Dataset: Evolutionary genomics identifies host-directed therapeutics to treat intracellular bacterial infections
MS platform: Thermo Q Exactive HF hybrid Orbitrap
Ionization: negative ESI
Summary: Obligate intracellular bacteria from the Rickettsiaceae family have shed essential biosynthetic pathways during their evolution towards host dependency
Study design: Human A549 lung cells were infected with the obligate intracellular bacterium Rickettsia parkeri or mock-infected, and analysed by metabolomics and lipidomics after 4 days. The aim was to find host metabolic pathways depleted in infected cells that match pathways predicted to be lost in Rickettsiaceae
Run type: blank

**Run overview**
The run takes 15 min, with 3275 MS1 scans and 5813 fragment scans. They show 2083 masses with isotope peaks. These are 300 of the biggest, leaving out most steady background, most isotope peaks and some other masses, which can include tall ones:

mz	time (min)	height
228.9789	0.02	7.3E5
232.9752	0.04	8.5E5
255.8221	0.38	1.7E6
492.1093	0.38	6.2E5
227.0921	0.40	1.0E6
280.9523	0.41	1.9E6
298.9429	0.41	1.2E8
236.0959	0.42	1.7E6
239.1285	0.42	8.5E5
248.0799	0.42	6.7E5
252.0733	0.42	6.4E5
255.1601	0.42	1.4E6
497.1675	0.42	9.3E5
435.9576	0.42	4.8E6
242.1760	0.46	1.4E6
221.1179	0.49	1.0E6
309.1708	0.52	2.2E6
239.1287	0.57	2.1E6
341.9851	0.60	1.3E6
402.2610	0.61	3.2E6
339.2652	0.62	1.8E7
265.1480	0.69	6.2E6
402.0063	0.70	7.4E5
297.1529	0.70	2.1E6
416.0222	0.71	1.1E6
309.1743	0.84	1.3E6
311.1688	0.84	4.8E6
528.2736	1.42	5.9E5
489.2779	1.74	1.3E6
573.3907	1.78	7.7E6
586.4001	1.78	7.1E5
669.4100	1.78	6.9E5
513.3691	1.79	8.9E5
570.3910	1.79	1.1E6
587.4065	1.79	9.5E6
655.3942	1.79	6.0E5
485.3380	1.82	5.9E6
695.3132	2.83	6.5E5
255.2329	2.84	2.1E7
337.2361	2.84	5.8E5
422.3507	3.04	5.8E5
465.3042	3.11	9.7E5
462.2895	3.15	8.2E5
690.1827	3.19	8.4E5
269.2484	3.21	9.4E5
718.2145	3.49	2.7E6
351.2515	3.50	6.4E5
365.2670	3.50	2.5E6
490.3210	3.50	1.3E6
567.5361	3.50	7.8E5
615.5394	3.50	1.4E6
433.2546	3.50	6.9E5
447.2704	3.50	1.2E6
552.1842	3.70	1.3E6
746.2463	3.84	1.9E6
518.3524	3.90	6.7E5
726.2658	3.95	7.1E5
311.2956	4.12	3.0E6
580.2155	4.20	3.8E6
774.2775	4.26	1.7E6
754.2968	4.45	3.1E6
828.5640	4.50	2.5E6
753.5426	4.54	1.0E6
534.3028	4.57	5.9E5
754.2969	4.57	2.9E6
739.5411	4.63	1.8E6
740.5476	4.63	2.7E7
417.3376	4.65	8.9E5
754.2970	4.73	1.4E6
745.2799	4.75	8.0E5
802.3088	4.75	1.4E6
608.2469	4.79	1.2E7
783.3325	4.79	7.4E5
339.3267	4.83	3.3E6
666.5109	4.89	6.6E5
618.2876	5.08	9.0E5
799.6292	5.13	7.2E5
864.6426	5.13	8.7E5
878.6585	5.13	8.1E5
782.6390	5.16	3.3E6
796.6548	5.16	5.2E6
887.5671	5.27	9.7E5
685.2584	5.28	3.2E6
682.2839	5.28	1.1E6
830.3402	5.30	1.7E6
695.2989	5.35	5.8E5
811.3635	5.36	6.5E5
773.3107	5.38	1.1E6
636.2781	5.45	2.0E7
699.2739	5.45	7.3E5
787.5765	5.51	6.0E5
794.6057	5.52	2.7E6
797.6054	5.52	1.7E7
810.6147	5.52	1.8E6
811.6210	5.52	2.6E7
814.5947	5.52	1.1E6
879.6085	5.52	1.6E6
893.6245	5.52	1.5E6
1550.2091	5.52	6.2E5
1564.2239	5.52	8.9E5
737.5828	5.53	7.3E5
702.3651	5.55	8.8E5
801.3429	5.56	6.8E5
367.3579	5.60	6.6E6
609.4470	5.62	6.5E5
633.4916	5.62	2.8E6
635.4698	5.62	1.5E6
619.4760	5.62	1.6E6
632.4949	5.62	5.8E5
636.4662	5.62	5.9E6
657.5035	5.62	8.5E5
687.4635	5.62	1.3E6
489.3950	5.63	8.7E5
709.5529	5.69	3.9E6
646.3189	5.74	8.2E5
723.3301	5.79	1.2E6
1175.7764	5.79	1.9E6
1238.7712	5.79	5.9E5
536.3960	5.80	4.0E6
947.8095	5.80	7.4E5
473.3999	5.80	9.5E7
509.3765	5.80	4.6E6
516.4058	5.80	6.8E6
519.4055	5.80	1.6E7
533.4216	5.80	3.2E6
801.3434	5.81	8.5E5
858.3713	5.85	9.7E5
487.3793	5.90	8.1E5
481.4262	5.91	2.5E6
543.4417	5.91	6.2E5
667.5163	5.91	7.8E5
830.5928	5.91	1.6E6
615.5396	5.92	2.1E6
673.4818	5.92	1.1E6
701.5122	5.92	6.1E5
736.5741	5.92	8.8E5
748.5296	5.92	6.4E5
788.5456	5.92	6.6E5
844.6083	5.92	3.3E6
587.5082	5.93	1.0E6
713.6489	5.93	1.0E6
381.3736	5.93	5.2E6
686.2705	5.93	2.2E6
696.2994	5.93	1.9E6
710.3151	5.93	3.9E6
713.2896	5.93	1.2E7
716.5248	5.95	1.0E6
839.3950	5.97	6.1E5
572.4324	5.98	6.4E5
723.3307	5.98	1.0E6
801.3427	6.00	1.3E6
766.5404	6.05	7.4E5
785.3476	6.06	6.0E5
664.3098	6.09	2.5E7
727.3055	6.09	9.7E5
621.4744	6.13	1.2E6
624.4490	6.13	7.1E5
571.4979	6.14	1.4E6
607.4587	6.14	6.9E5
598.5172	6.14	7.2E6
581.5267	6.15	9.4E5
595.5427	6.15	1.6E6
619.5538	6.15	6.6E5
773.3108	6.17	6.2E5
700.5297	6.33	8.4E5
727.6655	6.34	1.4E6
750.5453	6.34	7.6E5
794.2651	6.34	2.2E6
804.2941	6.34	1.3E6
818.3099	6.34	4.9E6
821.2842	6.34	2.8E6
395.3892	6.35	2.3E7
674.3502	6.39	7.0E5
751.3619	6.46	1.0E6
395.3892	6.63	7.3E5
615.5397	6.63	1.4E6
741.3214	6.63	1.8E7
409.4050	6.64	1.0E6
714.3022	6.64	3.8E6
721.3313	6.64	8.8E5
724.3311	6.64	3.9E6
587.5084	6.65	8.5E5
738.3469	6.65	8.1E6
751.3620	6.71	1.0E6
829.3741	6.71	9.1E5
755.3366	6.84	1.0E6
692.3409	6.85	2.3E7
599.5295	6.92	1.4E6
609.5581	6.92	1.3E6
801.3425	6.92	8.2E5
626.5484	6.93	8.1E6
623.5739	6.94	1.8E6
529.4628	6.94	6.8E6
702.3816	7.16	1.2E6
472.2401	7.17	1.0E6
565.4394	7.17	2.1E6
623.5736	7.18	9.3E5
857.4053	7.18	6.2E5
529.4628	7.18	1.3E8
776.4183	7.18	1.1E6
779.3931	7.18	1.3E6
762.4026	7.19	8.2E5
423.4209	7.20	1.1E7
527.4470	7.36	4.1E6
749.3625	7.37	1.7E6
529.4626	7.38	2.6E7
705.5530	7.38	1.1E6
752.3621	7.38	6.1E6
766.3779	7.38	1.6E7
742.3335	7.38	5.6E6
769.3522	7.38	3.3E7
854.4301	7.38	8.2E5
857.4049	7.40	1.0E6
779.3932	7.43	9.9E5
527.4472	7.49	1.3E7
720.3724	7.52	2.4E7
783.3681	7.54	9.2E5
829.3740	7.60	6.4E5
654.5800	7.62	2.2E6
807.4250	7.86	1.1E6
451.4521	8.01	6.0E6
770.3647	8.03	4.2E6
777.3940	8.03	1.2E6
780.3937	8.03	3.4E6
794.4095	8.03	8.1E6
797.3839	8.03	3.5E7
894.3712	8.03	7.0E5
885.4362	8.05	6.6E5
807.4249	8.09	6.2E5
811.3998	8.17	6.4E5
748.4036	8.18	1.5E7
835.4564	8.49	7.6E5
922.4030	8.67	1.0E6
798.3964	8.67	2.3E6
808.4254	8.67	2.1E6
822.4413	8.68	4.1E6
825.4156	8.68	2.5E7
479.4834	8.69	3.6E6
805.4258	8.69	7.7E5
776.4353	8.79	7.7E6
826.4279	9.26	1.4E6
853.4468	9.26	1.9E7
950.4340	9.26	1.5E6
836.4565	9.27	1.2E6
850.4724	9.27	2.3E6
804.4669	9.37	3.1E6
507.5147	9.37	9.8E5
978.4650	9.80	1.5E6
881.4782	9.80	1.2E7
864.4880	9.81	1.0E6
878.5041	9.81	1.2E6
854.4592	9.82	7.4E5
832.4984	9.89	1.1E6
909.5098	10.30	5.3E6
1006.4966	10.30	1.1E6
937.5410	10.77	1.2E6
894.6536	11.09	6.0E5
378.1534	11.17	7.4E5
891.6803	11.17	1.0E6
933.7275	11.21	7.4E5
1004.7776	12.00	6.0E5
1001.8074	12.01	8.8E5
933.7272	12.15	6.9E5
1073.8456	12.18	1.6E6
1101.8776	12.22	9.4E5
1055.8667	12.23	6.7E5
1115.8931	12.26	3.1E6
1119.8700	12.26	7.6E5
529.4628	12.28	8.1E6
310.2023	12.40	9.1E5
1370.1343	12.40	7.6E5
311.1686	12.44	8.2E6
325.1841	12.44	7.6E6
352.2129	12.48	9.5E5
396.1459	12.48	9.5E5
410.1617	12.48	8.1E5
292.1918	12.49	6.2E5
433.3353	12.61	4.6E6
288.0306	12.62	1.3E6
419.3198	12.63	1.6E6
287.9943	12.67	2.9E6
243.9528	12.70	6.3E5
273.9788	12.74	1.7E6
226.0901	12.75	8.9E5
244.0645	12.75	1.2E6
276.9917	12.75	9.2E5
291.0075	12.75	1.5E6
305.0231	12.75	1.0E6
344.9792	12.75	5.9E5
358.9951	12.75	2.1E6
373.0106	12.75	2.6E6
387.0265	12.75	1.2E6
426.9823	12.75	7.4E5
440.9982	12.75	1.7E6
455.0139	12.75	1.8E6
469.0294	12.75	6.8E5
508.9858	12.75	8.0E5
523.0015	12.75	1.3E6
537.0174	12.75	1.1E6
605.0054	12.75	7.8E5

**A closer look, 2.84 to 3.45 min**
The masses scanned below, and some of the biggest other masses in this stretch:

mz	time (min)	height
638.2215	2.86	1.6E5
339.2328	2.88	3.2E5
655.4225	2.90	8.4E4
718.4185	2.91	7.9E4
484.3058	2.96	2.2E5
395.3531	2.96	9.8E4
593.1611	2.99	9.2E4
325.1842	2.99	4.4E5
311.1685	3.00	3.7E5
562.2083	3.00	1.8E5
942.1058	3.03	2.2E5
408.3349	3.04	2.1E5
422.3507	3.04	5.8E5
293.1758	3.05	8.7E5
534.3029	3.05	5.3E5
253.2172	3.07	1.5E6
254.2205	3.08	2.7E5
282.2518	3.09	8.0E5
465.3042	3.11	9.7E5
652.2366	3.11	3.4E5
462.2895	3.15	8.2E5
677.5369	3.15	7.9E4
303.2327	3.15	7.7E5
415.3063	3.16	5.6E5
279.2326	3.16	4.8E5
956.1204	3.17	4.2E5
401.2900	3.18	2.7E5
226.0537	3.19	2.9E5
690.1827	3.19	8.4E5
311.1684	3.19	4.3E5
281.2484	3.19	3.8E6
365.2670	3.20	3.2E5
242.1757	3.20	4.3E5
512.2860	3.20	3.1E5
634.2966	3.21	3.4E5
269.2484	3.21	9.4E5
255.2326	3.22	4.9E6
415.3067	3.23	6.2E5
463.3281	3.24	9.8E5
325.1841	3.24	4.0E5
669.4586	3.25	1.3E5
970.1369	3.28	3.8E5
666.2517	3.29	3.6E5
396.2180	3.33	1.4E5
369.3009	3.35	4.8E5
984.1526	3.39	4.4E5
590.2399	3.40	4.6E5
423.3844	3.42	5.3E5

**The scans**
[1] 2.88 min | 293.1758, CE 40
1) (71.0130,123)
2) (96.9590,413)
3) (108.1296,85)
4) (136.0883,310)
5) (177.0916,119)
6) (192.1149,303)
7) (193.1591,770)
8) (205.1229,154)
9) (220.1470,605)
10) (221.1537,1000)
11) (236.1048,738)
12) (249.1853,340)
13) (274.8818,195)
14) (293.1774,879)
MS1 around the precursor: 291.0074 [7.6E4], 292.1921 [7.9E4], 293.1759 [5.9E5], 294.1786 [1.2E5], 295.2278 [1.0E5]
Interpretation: Precursor loses CO2 to 249.1853. Formula: undetermined. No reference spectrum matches.

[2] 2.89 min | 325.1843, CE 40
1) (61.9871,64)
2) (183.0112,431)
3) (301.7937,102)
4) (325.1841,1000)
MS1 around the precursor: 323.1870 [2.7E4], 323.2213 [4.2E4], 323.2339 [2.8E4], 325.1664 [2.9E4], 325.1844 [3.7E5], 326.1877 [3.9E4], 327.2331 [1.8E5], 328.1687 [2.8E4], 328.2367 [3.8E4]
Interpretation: Ion formula probably C18H29O3S-. Likely class: Benzene and substituted derivatives. This scan alone may not settle the call.
Assigned peaks:
- m/z 183.0112 C8H7O3S-
- m/z 325.1841 C18H29O3S- (precursor)

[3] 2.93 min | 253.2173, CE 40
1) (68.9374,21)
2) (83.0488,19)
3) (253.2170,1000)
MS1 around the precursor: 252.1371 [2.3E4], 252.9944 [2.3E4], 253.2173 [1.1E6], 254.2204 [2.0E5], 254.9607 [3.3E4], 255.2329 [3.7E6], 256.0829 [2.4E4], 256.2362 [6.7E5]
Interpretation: Ion formula probably C16H29O2-. This scan alone may not settle the call.

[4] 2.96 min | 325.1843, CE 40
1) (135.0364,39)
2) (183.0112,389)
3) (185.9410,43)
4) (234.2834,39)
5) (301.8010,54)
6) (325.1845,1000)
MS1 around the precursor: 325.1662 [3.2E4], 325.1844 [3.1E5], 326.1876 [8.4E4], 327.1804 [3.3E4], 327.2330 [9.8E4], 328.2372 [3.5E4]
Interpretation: Composition C18H29O3S-; not identified further. This scan alone may not settle the call.

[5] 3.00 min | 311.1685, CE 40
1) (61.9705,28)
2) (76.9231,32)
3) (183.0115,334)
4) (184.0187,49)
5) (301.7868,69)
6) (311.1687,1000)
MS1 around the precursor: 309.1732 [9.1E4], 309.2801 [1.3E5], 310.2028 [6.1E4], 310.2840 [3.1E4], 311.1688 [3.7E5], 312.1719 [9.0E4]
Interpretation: C17H27O3S-; most likely C17H28O3S as [M-H]-. No structure assigned. Likely class: Benzene and substituted derivatives.
Assigned peaks:
- m/z 183.0115 C8H7O3S-
- m/z 311.1687 C17H27O3S- (precursor)
Possible structures for C17H28O3S [M-H]- (probability):
- C11-LAS, CCCCCCC(CCCC)c1ccc(S(=O)(=O)O)cc1 0.28
- 4-undecan-3-ylbenzenesulfonic acid, CCCCCCCCC(CC)c1ccc(S(=O)(=O)O)cc1 0.18
- 4-undecylbenzenesulfonic acid, CCCCCCCCCCCc1ccc(S(=O)(=O)O)cc1 0.10
- 4-undecan-2-ylbenzenesulfonic acid, CCCCCCCCCC(C)c1ccc(S(=O)(=O)O)cc1 0.04
- other 0.40

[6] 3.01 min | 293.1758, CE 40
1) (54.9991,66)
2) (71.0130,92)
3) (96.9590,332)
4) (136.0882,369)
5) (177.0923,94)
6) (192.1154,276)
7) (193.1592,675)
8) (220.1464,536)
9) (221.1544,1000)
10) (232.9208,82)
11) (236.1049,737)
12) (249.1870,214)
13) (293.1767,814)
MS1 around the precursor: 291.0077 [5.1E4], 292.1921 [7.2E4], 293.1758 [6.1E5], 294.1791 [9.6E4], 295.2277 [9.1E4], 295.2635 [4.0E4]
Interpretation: Precursor ion composition C17H25O4-; no structure assigned.
Assigned peaks:
- m/z 71.0130 C3H3O2-
- m/z 177.0923 C11H13O2-
- m/z 192.1154 C12H16O2-•
- m/z 193.1592 C13H21O-
- m/z 220.1464 C14H20O2-•
- m/z 221.1544 C14H21O2- (C3H4O2 lost)
- m/z 236.1049 C13H16O4-•
- m/z 249.1870 C16H25O2- (CO2 lost)
- m/z 293.1767 C17H25O4- (precursor)

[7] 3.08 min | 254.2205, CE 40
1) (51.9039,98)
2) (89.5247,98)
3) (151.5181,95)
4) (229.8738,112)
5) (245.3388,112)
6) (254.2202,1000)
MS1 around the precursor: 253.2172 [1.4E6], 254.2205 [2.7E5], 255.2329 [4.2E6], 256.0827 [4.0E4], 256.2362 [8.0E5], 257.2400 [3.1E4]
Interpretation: Ion formula probably C16H29O2-. The selected precursor is its M+1 isotope peak.

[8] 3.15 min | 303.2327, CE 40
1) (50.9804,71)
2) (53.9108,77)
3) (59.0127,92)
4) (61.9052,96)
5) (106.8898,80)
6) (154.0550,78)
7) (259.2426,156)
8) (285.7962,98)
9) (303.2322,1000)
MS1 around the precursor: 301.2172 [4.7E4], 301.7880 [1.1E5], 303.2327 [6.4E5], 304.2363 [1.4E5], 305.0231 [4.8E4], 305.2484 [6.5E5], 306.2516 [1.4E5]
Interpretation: C20H31O2-; most likely C20H32O2 as [M-H]-. No structure assigned.

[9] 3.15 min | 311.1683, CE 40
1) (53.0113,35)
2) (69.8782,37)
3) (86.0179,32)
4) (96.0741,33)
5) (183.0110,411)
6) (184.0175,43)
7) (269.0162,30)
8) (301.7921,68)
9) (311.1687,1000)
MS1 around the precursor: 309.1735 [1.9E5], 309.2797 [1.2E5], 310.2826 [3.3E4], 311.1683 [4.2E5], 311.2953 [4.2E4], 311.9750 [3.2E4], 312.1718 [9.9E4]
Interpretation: Ion formula probably C17H27O3S-. This scan alone may not settle the call.

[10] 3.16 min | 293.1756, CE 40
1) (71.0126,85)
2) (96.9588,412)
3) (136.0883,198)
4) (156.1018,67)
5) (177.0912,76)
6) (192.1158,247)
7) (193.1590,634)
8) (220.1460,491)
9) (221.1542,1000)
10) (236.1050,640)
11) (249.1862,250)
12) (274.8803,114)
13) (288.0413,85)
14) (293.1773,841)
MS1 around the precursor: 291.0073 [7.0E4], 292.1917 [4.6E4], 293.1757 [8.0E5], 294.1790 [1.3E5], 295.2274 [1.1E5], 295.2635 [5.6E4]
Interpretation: Precursor loses CO2 to 249.1862. Formula: undetermined. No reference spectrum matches.

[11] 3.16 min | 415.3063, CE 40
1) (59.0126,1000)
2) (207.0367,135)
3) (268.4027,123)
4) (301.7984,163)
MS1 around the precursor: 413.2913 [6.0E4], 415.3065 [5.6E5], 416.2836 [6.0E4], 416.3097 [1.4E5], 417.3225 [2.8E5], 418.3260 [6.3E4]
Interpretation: Ion formula probably C23H43O6-.

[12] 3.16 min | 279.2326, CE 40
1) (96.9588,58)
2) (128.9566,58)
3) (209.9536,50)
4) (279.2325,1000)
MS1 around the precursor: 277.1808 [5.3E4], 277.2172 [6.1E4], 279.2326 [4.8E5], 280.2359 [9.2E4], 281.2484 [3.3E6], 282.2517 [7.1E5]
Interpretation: Ion formula probably C18H31O2-. This scan alone may not settle the call.

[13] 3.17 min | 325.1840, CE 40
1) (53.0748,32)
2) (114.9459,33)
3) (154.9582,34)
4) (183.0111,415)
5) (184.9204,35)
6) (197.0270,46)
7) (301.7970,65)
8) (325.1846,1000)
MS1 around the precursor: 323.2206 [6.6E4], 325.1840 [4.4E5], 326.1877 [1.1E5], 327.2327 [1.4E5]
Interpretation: Tentatively Dodecylbenzenesulfonic acid, CCCCCCCCCCCCc1ccc(S(=O)(=O)O)cc1 or a related isomer (C18H30O3S, [M-H]-).

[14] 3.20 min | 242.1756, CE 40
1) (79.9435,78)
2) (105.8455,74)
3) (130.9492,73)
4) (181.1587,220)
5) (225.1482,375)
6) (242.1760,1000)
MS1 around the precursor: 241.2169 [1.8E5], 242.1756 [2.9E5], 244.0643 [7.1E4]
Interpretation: Composition C13H24NO3-; not identified further. This scan alone may not settle the call.

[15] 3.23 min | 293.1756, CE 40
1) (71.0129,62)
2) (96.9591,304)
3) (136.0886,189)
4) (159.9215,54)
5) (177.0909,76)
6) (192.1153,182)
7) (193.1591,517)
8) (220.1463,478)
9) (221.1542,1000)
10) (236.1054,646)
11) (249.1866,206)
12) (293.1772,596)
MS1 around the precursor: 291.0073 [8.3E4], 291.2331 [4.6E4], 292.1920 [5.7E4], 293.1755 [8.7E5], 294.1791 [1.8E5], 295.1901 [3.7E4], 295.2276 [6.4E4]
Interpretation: Precursor ion composition C17H25O4-; no structure assigned.
Assigned peaks:
- m/z 71.0129 C3H3O2-
- m/z 136.0886 C9H12O-•
- m/z 192.1153 C12H16O2-•
- m/z 193.1591 C13H21O-
- m/z 220.1463 C14H20O2-•
- m/z 221.1542 C14H21O2- (C3H4O2 lost)
- m/z 236.1054 C13H16O4-•
- m/z 249.1866 C16H25O2- (CO2 lost)
- m/z 293.1772 C17H25O4- (precursor)

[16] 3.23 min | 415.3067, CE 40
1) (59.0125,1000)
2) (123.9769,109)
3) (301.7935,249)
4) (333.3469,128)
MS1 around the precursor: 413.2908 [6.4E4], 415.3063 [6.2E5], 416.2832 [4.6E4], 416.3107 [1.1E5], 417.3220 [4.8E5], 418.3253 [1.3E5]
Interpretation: Ion formula probably C23H43O6-.

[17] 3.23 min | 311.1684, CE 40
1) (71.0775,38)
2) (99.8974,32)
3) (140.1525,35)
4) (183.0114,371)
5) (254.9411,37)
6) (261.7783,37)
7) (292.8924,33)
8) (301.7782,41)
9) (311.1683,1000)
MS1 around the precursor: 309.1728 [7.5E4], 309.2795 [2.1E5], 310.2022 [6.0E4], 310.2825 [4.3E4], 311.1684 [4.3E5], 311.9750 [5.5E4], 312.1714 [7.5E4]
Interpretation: Ion formula probably C17H27O3S-.
Assigned peaks:
- m/z 183.0114 C8H7O3S-
- m/z 311.1683 C17H27O3S- (precursor)
Possible structures for C17H28O3S [M-H]- (probability):
- C11-LAS, CCCCCCC(CCCC)c1ccc(S(=O)(=O)O)cc1 0.22
- 4-undecan-3-ylbenzenesulfonic acid, CCCCCCCCC(CC)c1ccc(S(=O)(=O)O)cc1 0.06
- 4-undecylbenzenesulfonic acid, CCCCCCCCCCCc1ccc(S(=O)(=O)O)cc1 0.04
- other 0.68

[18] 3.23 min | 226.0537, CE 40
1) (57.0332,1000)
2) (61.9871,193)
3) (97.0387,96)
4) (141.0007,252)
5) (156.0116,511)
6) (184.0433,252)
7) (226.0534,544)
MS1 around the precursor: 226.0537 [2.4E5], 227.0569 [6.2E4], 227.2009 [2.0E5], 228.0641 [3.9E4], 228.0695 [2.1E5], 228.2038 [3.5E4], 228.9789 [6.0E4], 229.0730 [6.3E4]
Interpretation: Composition C10H12NO3S-; not identified further. This scan alone may not settle the call.

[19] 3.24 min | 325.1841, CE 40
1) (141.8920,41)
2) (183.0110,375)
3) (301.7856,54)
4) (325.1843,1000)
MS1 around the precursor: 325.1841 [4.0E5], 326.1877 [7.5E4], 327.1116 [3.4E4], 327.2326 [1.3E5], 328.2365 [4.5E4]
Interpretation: Ion formula probably C18H29O3S-. This scan alone may not settle the call.

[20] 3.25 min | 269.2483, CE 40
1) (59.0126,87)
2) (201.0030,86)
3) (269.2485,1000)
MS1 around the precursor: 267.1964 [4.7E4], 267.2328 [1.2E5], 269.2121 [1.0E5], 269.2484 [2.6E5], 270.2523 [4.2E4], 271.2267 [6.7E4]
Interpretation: Ion formula probably C17H33O2-. This scan alone may not settle the call.

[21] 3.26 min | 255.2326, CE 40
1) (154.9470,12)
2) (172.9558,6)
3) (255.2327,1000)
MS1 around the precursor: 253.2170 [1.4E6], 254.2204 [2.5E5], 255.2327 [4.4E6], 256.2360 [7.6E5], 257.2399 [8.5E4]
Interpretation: Ion formula probably C16H31O2-.

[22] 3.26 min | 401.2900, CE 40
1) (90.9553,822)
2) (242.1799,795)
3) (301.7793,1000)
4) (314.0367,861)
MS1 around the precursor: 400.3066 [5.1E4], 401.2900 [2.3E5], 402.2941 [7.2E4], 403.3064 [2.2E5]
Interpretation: Ion formula probably C22H41O6-. This scan alone may not settle the call. Some main peaks are unassigned, so the spectrum may be mixed.

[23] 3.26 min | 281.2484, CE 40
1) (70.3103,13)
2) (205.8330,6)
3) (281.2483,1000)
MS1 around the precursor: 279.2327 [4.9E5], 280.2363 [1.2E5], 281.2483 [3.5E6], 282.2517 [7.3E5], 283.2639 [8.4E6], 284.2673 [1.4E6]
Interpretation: Ion formula probably C18H33O2-. This scan alone may not settle the call.

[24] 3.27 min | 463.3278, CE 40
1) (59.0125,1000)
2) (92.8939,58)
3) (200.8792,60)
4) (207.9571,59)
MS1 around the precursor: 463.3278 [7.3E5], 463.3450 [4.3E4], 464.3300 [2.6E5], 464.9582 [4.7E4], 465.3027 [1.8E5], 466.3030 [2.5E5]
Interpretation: Ion formula probably C24H47O8-.

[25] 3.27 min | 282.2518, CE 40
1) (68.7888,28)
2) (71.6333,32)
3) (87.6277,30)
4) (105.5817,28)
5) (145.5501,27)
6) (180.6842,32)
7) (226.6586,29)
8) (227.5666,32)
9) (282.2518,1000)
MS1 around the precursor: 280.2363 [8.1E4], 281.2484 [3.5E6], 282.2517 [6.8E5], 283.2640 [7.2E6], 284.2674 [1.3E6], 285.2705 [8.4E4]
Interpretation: Ion formula probably C18H33O2-. The selected precursor is its M+1 isotope peak.

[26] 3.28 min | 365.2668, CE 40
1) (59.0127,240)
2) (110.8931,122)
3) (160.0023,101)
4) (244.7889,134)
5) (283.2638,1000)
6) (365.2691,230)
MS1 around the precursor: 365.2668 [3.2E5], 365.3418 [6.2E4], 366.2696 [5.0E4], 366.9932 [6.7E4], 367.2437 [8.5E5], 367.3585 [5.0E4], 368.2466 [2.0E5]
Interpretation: Formula: undetermined. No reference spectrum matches.

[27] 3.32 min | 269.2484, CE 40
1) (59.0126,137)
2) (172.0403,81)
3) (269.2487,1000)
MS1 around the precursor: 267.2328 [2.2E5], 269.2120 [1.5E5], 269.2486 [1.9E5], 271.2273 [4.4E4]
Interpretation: Ion formula probably C17H33O2-. This scan alone may not settle the call.

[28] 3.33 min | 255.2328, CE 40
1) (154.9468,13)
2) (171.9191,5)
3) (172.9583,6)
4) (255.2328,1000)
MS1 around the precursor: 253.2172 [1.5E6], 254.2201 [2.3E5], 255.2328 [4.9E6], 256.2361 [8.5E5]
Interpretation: Ion formula probably C16H31O2-.

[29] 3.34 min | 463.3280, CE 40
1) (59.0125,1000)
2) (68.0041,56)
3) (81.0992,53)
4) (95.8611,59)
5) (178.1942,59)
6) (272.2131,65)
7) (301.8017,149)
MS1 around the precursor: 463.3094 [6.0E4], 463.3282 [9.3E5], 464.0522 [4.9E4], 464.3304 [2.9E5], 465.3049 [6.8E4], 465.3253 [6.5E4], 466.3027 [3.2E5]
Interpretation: Ion formula probably C24H47O8-. This scan alone may not settle the call.

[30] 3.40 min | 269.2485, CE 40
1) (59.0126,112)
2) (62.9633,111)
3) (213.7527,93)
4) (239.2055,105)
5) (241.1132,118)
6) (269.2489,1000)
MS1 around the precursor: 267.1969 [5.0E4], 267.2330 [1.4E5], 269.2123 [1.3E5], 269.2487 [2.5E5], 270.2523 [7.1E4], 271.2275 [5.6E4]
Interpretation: Ion formula probably C17H33O2-.

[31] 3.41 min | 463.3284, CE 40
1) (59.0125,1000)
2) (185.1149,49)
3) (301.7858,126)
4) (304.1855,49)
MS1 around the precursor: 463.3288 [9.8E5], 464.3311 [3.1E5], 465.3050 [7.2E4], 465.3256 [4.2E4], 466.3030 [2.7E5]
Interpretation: Ion formula probably C24H47O8-. This scan alone may not settle the call.

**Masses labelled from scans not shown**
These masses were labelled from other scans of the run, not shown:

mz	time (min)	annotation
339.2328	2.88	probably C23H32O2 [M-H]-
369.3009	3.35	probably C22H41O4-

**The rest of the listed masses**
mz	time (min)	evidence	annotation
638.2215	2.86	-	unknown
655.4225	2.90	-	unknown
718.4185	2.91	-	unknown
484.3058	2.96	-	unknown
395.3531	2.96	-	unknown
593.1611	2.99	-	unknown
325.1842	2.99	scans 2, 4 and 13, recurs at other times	tentatively Dodecylbenzenesulfonic acid or an isomer, C18H30O3S [M-H]-, usually a lab contaminant (perhaps background, or a peak's tail)
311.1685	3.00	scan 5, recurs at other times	probably C17H28O3S [M-H]- (perhaps background, or a peak's tail)
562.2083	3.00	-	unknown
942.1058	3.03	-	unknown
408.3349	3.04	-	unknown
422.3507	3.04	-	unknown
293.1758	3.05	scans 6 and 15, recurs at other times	C17H25O4- (perhaps background, or a peak's tail)
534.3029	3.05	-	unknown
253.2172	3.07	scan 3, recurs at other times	tentatively C16H29O2- (perhaps background, or a peak's tail)
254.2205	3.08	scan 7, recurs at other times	perhaps an isotope peak of C16H29O2- (perhaps background, or a peak's tail)
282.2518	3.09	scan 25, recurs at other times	perhaps an isotope peak of C18H33O2- (perhaps background, or a peak's tail)
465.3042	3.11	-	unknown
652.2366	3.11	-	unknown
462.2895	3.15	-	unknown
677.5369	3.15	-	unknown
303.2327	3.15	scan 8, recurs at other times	probably C20H32O2 [M-H]- (perhaps background, or a peak's tail)
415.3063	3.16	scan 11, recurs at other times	tentatively C23H43O6- (perhaps background, or a peak's tail)
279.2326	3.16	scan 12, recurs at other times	tentatively C18H31O2- (perhaps background, or a peak's tail)
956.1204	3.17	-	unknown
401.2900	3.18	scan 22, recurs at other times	tentatively C22H41O6- (the spectrum may be mixed) (perhaps background, or a peak's tail)
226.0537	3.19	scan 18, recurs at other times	probably C10H12NO3S- (perhaps background, or a peak's tail)
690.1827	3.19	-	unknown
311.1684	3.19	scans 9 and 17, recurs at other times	tentatively C17H27O3S- (perhaps background, or a peak's tail)
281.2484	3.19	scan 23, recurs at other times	tentatively C18H33O2- (perhaps background, or a peak's tail)
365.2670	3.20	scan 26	unknown
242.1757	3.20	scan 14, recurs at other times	probably C13H24NO3- (perhaps background, or a peak's tail)
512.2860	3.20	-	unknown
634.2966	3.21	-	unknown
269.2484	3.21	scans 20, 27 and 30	tentatively C17H33O2-
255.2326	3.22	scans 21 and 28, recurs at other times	tentatively C16H31O2- (perhaps background, or a peak's tail)
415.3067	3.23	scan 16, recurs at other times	tentatively C23H43O6- (perhaps background, or a peak's tail)
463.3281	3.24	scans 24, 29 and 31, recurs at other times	tentatively C24H47O8- (perhaps background, or a peak's tail)
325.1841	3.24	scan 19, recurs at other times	tentatively C18H29O3S- (perhaps background, or a peak's tail)
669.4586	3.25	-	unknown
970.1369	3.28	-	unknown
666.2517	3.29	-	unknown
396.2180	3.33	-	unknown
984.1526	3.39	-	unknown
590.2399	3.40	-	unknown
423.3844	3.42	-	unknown